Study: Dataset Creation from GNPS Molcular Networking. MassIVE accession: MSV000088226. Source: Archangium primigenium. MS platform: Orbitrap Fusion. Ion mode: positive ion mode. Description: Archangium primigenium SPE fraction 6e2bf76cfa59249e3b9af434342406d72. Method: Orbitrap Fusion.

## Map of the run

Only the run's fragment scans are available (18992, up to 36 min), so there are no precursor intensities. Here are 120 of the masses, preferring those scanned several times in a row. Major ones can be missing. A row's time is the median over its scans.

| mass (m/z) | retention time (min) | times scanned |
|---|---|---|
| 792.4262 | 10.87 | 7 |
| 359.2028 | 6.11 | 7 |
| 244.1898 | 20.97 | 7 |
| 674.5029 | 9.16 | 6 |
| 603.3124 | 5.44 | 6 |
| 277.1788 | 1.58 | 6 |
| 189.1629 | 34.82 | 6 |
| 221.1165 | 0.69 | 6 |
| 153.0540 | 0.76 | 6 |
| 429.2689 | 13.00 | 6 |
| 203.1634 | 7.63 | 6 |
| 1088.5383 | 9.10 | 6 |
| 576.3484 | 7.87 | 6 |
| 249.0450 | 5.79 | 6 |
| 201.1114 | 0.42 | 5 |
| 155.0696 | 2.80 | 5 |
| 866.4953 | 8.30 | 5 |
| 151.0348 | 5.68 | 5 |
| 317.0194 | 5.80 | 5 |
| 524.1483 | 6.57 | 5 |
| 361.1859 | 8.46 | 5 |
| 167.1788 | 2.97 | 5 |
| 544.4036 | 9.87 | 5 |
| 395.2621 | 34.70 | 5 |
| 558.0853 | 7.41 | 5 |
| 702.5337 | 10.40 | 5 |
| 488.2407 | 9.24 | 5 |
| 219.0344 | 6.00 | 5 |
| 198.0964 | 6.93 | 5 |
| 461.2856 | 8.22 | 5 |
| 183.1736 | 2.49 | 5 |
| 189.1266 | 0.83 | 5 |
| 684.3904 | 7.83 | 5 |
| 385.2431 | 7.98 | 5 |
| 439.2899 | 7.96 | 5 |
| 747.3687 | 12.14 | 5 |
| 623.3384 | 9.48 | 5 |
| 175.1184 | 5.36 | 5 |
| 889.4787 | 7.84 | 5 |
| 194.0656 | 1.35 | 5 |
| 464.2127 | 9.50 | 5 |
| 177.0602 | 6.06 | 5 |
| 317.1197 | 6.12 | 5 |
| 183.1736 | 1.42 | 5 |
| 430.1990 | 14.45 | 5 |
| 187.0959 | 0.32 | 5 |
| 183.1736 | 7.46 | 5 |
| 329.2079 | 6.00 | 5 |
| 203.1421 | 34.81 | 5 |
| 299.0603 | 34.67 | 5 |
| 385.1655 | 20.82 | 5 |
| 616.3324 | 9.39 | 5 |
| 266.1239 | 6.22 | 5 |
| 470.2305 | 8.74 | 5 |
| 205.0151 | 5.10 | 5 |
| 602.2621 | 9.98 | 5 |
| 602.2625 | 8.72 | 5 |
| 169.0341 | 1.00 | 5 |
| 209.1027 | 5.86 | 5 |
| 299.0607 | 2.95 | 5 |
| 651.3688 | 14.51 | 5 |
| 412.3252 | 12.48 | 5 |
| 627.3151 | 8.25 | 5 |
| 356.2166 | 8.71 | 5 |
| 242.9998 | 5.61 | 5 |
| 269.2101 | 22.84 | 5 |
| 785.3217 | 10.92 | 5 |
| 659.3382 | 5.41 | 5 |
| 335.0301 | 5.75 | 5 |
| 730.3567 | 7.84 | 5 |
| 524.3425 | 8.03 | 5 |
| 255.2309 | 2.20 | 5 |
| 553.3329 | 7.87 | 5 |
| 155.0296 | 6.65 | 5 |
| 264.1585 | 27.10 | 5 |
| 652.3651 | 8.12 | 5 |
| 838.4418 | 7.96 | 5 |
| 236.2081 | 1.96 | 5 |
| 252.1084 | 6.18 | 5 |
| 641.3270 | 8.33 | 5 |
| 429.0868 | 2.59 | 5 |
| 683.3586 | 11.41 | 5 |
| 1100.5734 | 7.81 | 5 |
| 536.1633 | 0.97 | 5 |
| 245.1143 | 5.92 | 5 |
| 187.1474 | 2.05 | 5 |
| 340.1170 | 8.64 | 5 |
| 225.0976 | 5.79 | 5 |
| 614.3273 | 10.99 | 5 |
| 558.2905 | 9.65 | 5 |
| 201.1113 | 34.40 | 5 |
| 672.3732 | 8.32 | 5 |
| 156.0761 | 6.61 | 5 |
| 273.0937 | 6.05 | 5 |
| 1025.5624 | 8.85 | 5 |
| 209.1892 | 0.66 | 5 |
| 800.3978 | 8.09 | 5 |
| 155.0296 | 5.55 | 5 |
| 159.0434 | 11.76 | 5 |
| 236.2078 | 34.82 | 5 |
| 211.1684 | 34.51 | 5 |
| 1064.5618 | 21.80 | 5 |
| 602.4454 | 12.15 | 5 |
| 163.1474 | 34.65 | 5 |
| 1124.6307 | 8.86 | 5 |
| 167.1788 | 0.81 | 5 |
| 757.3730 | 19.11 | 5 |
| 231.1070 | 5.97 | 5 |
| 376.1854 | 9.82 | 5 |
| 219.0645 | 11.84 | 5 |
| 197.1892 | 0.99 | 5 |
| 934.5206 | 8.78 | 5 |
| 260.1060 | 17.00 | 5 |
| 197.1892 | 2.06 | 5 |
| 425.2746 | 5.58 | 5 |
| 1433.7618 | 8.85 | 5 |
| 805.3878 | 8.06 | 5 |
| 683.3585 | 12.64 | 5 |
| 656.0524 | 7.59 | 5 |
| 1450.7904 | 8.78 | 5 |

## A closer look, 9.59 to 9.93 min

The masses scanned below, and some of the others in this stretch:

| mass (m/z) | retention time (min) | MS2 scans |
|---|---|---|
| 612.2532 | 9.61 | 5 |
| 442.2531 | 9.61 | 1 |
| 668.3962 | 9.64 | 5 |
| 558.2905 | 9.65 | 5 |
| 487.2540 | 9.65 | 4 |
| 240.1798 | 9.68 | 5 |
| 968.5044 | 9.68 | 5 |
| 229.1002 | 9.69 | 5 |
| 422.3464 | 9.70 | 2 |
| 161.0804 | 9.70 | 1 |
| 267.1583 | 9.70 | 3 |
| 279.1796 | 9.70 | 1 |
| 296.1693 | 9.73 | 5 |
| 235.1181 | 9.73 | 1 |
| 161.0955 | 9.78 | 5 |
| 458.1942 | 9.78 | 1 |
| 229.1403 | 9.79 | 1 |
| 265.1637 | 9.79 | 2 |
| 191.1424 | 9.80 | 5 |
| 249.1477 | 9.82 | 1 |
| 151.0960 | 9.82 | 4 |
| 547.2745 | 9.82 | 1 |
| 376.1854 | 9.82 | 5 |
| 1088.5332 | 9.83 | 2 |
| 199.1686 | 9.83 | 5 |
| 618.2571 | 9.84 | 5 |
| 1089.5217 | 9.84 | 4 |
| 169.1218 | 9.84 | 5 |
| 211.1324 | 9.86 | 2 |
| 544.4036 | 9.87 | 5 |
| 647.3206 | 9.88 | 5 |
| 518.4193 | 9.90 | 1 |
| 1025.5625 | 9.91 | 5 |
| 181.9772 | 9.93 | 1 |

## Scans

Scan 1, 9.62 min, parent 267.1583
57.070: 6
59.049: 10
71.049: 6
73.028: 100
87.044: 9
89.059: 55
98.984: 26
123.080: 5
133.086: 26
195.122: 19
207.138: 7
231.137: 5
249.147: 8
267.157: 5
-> Composition C15H23O4+; not identified further.
Fragment ions: 57.070: C4H9+; 59.049: C3H7O+; 71.049: C4H7O+; 73.028: C3H5O2+; 87.044: C4H7O2+; 123.080: C8H11O+; 207.138: C13H19O2+ (C2H4O2 lost); 231.137: C15H19O2+ (2 H2O lost); 249.147: C15H21O3+ (H2O lost); 267.157: C15H23O4+ precursor

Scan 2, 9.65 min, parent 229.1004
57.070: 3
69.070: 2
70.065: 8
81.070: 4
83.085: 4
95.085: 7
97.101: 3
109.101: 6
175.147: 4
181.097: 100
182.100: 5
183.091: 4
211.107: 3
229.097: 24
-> C10H17N2O2S+; most likely C10H16N2O2S as [M+H]+. No structure assigned.
Fragment ions: 70.065: C4H8N+; 95.085: C7H11+; 109.101: C8H13+; 181.097: C9H13N2O2+ (CH4S lost); 229.097: C10H17N2O2S+ precursor

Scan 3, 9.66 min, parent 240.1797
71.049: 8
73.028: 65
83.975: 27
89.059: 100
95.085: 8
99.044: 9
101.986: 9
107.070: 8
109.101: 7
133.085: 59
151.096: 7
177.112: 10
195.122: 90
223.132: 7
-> C10H26NO5+; most likely C10H22O5 as [M+NH4]+. No structure assigned.
Fragment ions: 71.049: C4H7O+; 73.028: C3H5O2+; 89.059: C4H9O2+; 95.085: C7H11+; 99.044: C5H7O2+; 107.070: C4H11O3+; 109.101: C8H13+; 151.096: C6H15O4+ (C4H11NO lost); 177.112: C8H17O4+; 195.122: C8H19O5+ (C2H7N lost)

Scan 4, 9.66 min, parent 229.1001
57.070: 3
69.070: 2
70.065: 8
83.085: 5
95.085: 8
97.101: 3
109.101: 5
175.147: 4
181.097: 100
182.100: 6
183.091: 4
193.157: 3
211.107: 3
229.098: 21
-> C10H17N2O2S+; most likely C10H16N2O2S as [M+H]+. No structure assigned.
Fragment ions: 70.065: C4H8N+; 83.085: C6H11+; 95.085: C7H11+; 109.101: C8H13+; 181.097: C9H13N2O2+ (CH4S lost); 229.098: C10H17N2O2S+ precursor

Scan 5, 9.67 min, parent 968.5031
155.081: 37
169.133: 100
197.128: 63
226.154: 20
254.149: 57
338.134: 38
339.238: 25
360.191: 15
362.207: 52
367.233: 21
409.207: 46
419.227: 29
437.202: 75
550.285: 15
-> By mass alone: 169.133 C9H17N2O+, 155.081 C7H11N2O2+. Formula: undetermined. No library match.

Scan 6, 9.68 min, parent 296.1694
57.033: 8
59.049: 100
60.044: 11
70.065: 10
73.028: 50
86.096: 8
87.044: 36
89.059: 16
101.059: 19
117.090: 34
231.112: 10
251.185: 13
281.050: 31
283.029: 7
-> C12H26NO7+; most likely C12H22O7 as [M+NH4]+. No structure assigned.
Fragment ions: 57.033: C3H5O+; 59.049: C3H7O+; 73.028: C3H5O2+; 87.044: C4H7O2+; 89.059: C4H9O2+; 101.059: C5H9O2+; 117.090: C6H13O2+

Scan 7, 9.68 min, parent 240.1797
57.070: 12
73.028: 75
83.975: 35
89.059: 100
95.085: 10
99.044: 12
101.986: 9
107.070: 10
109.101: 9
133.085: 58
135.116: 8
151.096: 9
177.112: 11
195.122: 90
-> C10H26NO5+; most likely C10H22O5 as [M+NH4]+. No structure assigned.
Fragment ions: 57.070: C4H9+; 73.028: C3H5O2+; 89.059: C4H9O2+; 95.085: C7H11+; 99.044: C5H7O2+; 107.070: C4H11O3+; 109.101: C8H13+; 151.096: C6H15O4+ (C4H11NO lost); 177.112: C8H17O4+; 195.122: C8H19O5+ (C2H7N lost)

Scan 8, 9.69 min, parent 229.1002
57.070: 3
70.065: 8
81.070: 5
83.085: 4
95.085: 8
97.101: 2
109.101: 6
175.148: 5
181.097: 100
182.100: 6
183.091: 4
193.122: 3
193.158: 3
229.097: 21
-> C10H17N2O2S+; most likely C10H16N2O2S as [M+H]+. No structure assigned.
Fragment ions: 70.065: C4H8N+; 81.070: C6H9+; 95.085: C7H11+; 109.101: C8H13+; 181.097: C9H13N2O2+ (CH4S lost); 229.097: C10H17N2O2S+ precursor

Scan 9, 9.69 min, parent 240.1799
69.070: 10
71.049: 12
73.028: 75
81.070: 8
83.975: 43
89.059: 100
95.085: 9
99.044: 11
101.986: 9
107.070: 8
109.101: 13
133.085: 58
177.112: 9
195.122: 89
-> C10H26NO5+; most likely C10H22O5 as [M+NH4]+. No structure assigned.
Fragment ions: 69.070: C5H9+; 71.049: C4H7O+; 73.028: C3H5O2+; 81.070: C6H9+; 89.059: C4H9O2+; 95.085: C7H11+; 99.044: C5H7O2+; 107.070: C4H11O3+; 109.101: C8H13+; 177.112: C8H17O4+; 195.122: C8H19O5+ (C2H7N lost)

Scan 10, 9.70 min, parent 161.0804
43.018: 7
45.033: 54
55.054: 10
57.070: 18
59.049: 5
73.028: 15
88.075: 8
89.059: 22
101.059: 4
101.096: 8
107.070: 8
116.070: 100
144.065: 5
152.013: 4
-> C7H13O4+; most likely C7H12O4 as [M+H]+. No structure assigned.
Fragment ions: 43.018: C2H3O+; 45.033: C2H5O+; 55.054: C4H7+; 57.070: C4H9+; 59.049: C3H7O+; 73.028: C3H5O2+ (C4H8O2 lost); 89.059: C4H9O2+ (C3H4O2 lost); 101.059: C5H9O2+ (C2H4O2 lost); 107.070: C4H11O3+ (C3H2O lost)

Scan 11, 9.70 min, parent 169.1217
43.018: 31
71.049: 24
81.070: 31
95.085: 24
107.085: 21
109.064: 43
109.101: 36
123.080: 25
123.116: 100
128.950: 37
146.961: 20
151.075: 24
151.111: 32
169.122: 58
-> Mass differences fit H2O to 151.111, CH2O2 to 123.116, C2H6O to 123.080, C2H4O2 to 109.101. By mass alone: 151.111 C10H15O+, 123.116 C9H15+, 123.080 C8H11O+, 109.101 C8H13+, 109.064 C7H9O+, 107.085 C8H11+, 95.085 C7H11+, 81.070 C6H9+, 71.049 C4H7O+, 43.018 C2H3O+. Formula: undetermined. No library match.

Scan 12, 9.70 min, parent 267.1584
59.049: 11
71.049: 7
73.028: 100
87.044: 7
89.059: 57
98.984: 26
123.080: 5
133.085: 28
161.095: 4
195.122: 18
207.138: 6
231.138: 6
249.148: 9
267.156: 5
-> Composition C15H23O4+; not identified further.
Fragment ions: 59.049: C3H7O+; 71.049: C4H7O+; 73.028: C3H5O2+; 87.044: C4H7O2+; 123.080: C8H11O+; 161.095: C11H13O+; 207.138: C13H19O2+ (C2H4O2 lost); 231.138: C15H19O2+ (2 H2O lost); 249.148: C15H21O3+ (H2O lost); 267.156: C15H23O4+ precursor

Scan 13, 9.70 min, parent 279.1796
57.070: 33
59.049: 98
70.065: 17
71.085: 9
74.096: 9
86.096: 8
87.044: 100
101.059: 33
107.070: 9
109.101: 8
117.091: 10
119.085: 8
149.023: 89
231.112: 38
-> By mass alone: 117.091 C6H13O2+, 107.070 C4H11O3+, 101.059 C5H9O2+, 87.044 C4H7O2+, 86.096 C5H12N+, 74.096 C4H12N+, 71.085 C5H11+, 70.065 C4H8N+, 59.049 C3H7O+, 57.070 C4H9+. Possible markers: 70.065 (proline immonium). Formula: undetermined. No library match.

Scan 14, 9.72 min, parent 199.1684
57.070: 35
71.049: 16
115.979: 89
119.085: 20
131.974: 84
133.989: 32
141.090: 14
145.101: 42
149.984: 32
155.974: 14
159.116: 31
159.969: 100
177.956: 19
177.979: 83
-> C12H23O2+; most likely C12H22O2 as [M+H]+. No structure assigned. Some main peaks are unassigned, so the spectrum may be mixed.

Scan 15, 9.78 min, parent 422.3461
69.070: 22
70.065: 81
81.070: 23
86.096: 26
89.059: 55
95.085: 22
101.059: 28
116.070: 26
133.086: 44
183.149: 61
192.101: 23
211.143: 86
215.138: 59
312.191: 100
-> Tentative composition C22H48NO6+. The call may need more than this one scan.
Fragment ions: 69.070: C5H9+; 81.070: C6H9+; 95.085: C7H11+; 101.059: C5H9O2+

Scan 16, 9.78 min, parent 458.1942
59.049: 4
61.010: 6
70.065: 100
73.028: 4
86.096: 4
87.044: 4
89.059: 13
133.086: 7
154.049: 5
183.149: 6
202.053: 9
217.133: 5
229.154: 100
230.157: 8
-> Composition C20H32N3O7S+; not identified further. Likely class: Carboxylic acids and derivatives.
Fragment ions: 59.049: C3H7O+; 61.010: C2H5S+; 70.065: C4H8N+; 73.028: C3H5O2+; 87.044: C4H7O2+; 89.059: C4H9O2+; 133.086: C6H13O3+; 154.049: C7H8NO3+; 183.149: C10H19N2O+; 202.053: C8H12NO3S+; 217.133: C13H17N2O+; 229.154: C11H21N2O3+

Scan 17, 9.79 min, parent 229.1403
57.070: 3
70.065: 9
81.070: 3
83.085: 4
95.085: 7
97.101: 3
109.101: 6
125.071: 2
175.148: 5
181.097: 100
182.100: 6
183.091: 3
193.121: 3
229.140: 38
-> Composition C10H22NaO4+; not identified further. Another ion of the same compound would help confirm this. Some main peaks are unassigned, so the spectrum may be mixed.

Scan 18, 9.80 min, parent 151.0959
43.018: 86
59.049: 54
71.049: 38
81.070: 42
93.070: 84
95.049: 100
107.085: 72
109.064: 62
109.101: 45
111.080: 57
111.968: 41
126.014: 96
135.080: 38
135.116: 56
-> Composition C6H15O4+; not identified further. May be an in-source fragment. Some main peaks are unassigned, so the spectrum may be mixed.

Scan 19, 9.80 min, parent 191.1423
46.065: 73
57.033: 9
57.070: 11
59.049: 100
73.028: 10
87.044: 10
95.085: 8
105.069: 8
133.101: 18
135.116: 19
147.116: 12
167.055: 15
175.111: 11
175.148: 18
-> Composition C13H19O+; not identified further.
Fragment ions: 57.033: C3H5O+; 57.070: C4H9+; 59.049: C3H7O+; 95.085: C7H11+ (C6H8O lost); 105.069: C8H9+ (C5H10O lost); 133.101: C10H13+ (C3H6O lost); 135.116: C10H15+ (C3H4O lost); 147.116: C11H15+ (C2H4O lost); 175.111: C12H15O+ (CH4 lost)

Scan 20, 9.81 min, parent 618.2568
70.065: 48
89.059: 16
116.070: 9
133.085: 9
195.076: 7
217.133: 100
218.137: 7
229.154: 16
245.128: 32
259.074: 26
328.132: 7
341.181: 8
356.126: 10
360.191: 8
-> C29H40N5O8S+; most likely C29H39N5O8S as [M+H]+. No structure assigned.
Fragment ions: 70.065: C4H8N+; 116.070: C5H10NO2+; 195.076: C9H11N2O3+; 217.133: C13H17N2O+; 229.154: C11H21N2O3+; 245.128: C14H17N2O2+; 341.181: C15H25N4O5+; 356.126: C15H22N3O5S+

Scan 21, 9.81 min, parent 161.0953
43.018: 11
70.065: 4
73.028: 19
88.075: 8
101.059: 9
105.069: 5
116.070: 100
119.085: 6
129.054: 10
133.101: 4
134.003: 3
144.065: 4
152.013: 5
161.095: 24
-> Composition C11H13O+; not identified further. Another ion of the same compound would help confirm this. Some main peaks are unassigned, so the spectrum may be mixed.

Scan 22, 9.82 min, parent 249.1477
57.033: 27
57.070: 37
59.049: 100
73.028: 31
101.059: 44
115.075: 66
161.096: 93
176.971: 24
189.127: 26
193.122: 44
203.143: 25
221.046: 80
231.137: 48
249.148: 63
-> Mass differences fit H2O to 231.137, CH2O2 to 203.143, C2H4O2 to 189.127. By mass alone: 115.075 C6H11O2+, 101.059 C5H9O2+, 73.028 C3H5O2+, 59.049 C3H7O+, 57.070 C4H9+, 57.033 C3H5O+. Formula: undetermined. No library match.

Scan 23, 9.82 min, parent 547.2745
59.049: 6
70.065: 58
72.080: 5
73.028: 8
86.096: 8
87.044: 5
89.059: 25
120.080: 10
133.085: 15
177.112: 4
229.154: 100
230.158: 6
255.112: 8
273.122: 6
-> By mass alone: 133.085 C6H13O3+, 120.080 C8H10N+, 89.059 C4H9O2+, 86.096 C5H12N+, 73.028 C3H5O2+, 72.080 C4H10N+, 70.065 C4H8N+, 59.049 C3H7O+. Possible markers: 89.059 (polyethylene glycol unit), 70.065 (proline immonium). Ranked ion formulas (unconfirmed): C27H39N4O8+, score 0.39. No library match.

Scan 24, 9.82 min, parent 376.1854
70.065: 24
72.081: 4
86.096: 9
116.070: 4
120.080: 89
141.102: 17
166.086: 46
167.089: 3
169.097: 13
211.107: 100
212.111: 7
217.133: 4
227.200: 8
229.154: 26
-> Tentative composition C19H26N3O5+.
Fragment ions: 70.065: C4H8N+; 72.081: C4H10N+; 86.096: C5H12N+; 120.080: C8H10N+; 141.102: C7H13N2O+; 166.086: C9H12NO2+; 169.097: C8H13N2O2+; 211.107: C10H15N2O3+; 217.133: C13H17N2O+; 229.154: C11H21N2O3+

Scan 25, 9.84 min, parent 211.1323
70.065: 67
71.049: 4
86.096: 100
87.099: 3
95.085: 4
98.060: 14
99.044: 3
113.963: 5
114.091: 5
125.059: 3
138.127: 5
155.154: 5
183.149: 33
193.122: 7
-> By mass alone: 86.096 C5H12N+. Possible markers: 86.096 (leucine or isoleucine immonium). Formula: undetermined. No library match.

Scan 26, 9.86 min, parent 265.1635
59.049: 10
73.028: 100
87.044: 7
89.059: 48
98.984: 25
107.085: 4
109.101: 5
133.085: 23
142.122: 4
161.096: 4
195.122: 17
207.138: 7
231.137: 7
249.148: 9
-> C12H25O6+; most likely C12H24O6 as [M+H]+. No structure assigned.
Fragment ions: 59.049: C3H7O+; 73.028: C3H5O2+; 87.044: C4H7O2+; 89.059: C4H9O2+; 107.085: C8H11+; 109.101: C8H13+; 133.085: C6H13O3+; 161.096: C11H13O+; 195.122: C8H19O5+ (C4H6O lost)

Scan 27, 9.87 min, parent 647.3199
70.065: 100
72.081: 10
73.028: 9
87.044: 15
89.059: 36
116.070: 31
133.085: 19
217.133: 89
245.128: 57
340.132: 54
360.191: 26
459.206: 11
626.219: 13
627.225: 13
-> C31H47N6O7S+; most likely C31H43N5O7S as [M+NH4]+. No structure assigned.
Fragment ions: 70.065: C4H8N+; 72.081: C4H10N+; 73.028: C3H5O2+; 87.044: C4H7O2+; 116.070: C5H10NO2+; 217.133: C13H17N2O+; 245.128: C14H17N2O2+

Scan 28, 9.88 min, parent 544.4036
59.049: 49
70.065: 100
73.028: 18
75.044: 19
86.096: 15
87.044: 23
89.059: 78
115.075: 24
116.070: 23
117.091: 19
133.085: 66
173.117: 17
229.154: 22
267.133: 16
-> Tentative composition C26H58NO10+. The call may need more than this one scan.
Fragment ions: 59.049: C3H7O+; 73.028: C3H5O2+; 75.044: C3H7O2+; 87.044: C4H7O2+; 89.059: C4H9O2+; 115.075: C6H11O2+; 117.091: C6H13O2+; 133.085: C6H13O3+; 173.117: C9H17O3+

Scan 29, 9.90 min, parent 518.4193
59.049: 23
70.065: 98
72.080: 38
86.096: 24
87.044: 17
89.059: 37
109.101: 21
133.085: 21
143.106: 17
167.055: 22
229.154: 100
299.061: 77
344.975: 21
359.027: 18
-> Tentative composition C32H56NO4+.
Fragment ions: 59.049: C3H7O+; 87.044: C4H7O2+; 109.101: C8H13+; 143.106: C8H15O2+

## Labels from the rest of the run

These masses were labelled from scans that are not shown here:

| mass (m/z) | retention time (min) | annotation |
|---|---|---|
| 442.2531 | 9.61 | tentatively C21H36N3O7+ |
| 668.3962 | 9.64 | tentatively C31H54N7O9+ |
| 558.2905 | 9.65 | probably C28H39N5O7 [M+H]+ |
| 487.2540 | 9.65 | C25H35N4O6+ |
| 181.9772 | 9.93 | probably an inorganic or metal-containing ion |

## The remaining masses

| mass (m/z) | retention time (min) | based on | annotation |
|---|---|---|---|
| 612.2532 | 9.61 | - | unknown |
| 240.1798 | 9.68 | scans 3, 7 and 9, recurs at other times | probably C10H22O5 [M+NH4]+ (perhaps background, or a peak's tail) |
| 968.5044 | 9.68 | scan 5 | unknown |
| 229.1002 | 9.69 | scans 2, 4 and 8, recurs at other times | probably C10H16N2O2S [M+H]+ (perhaps background, or a peak's tail) |
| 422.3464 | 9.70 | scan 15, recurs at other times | tentatively C22H48NO6+ (perhaps background, or a peak's tail) |
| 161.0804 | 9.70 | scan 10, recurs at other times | probably C7H12O4 [M+H]+ (perhaps background, or a peak's tail) |
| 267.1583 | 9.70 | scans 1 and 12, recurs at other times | C15H23O4+ (perhaps background, or a peak's tail) |
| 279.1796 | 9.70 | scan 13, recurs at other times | unknown (perhaps background, or a peak's tail) |
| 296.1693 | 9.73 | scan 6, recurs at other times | probably C12H22O7 [M+NH4]+ (perhaps background, or a peak's tail) |
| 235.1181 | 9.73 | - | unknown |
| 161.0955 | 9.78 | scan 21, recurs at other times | probably C11H13O+ (the spectrum may be mixed) (perhaps background, or a peak's tail) |
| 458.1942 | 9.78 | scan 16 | C20H32N3O7S+ |
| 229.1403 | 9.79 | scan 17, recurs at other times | probably C10H22NaO4+ (the spectrum may be mixed) (perhaps background, or a peak's tail) |
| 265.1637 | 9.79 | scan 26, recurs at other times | probably C12H24O6 [M+H]+ (perhaps background, or a peak's tail) |
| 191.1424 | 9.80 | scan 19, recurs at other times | C13H19O+ (perhaps background, or a peak's tail) |
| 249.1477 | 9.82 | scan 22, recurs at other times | unknown (perhaps background, or a peak's tail) |
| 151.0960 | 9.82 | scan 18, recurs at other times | probably C6H15O4+ (the spectrum may be mixed) (perhaps background, or a peak's tail) |
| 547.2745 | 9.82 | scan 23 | unknown |
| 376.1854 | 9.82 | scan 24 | tentatively C19H26N3O5+ |
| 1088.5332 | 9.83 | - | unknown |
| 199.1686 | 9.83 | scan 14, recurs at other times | probably C12H22O2 [M+H]+ (the spectrum may be mixed) (perhaps background, or a peak's tail) |
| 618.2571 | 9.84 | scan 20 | probably C29H39N5O8S [M+H]+ |
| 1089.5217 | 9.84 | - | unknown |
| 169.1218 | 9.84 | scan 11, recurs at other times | unknown (perhaps background, or a peak's tail) |
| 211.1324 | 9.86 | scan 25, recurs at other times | unknown (perhaps background, or a peak's tail) |
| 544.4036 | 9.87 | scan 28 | tentatively C26H58NO10+ |
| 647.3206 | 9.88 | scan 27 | probably C31H43N5O7S [M+NH4]+ |
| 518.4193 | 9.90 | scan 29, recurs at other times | tentatively C32H56NO4+ (perhaps background, or a peak's tail) |
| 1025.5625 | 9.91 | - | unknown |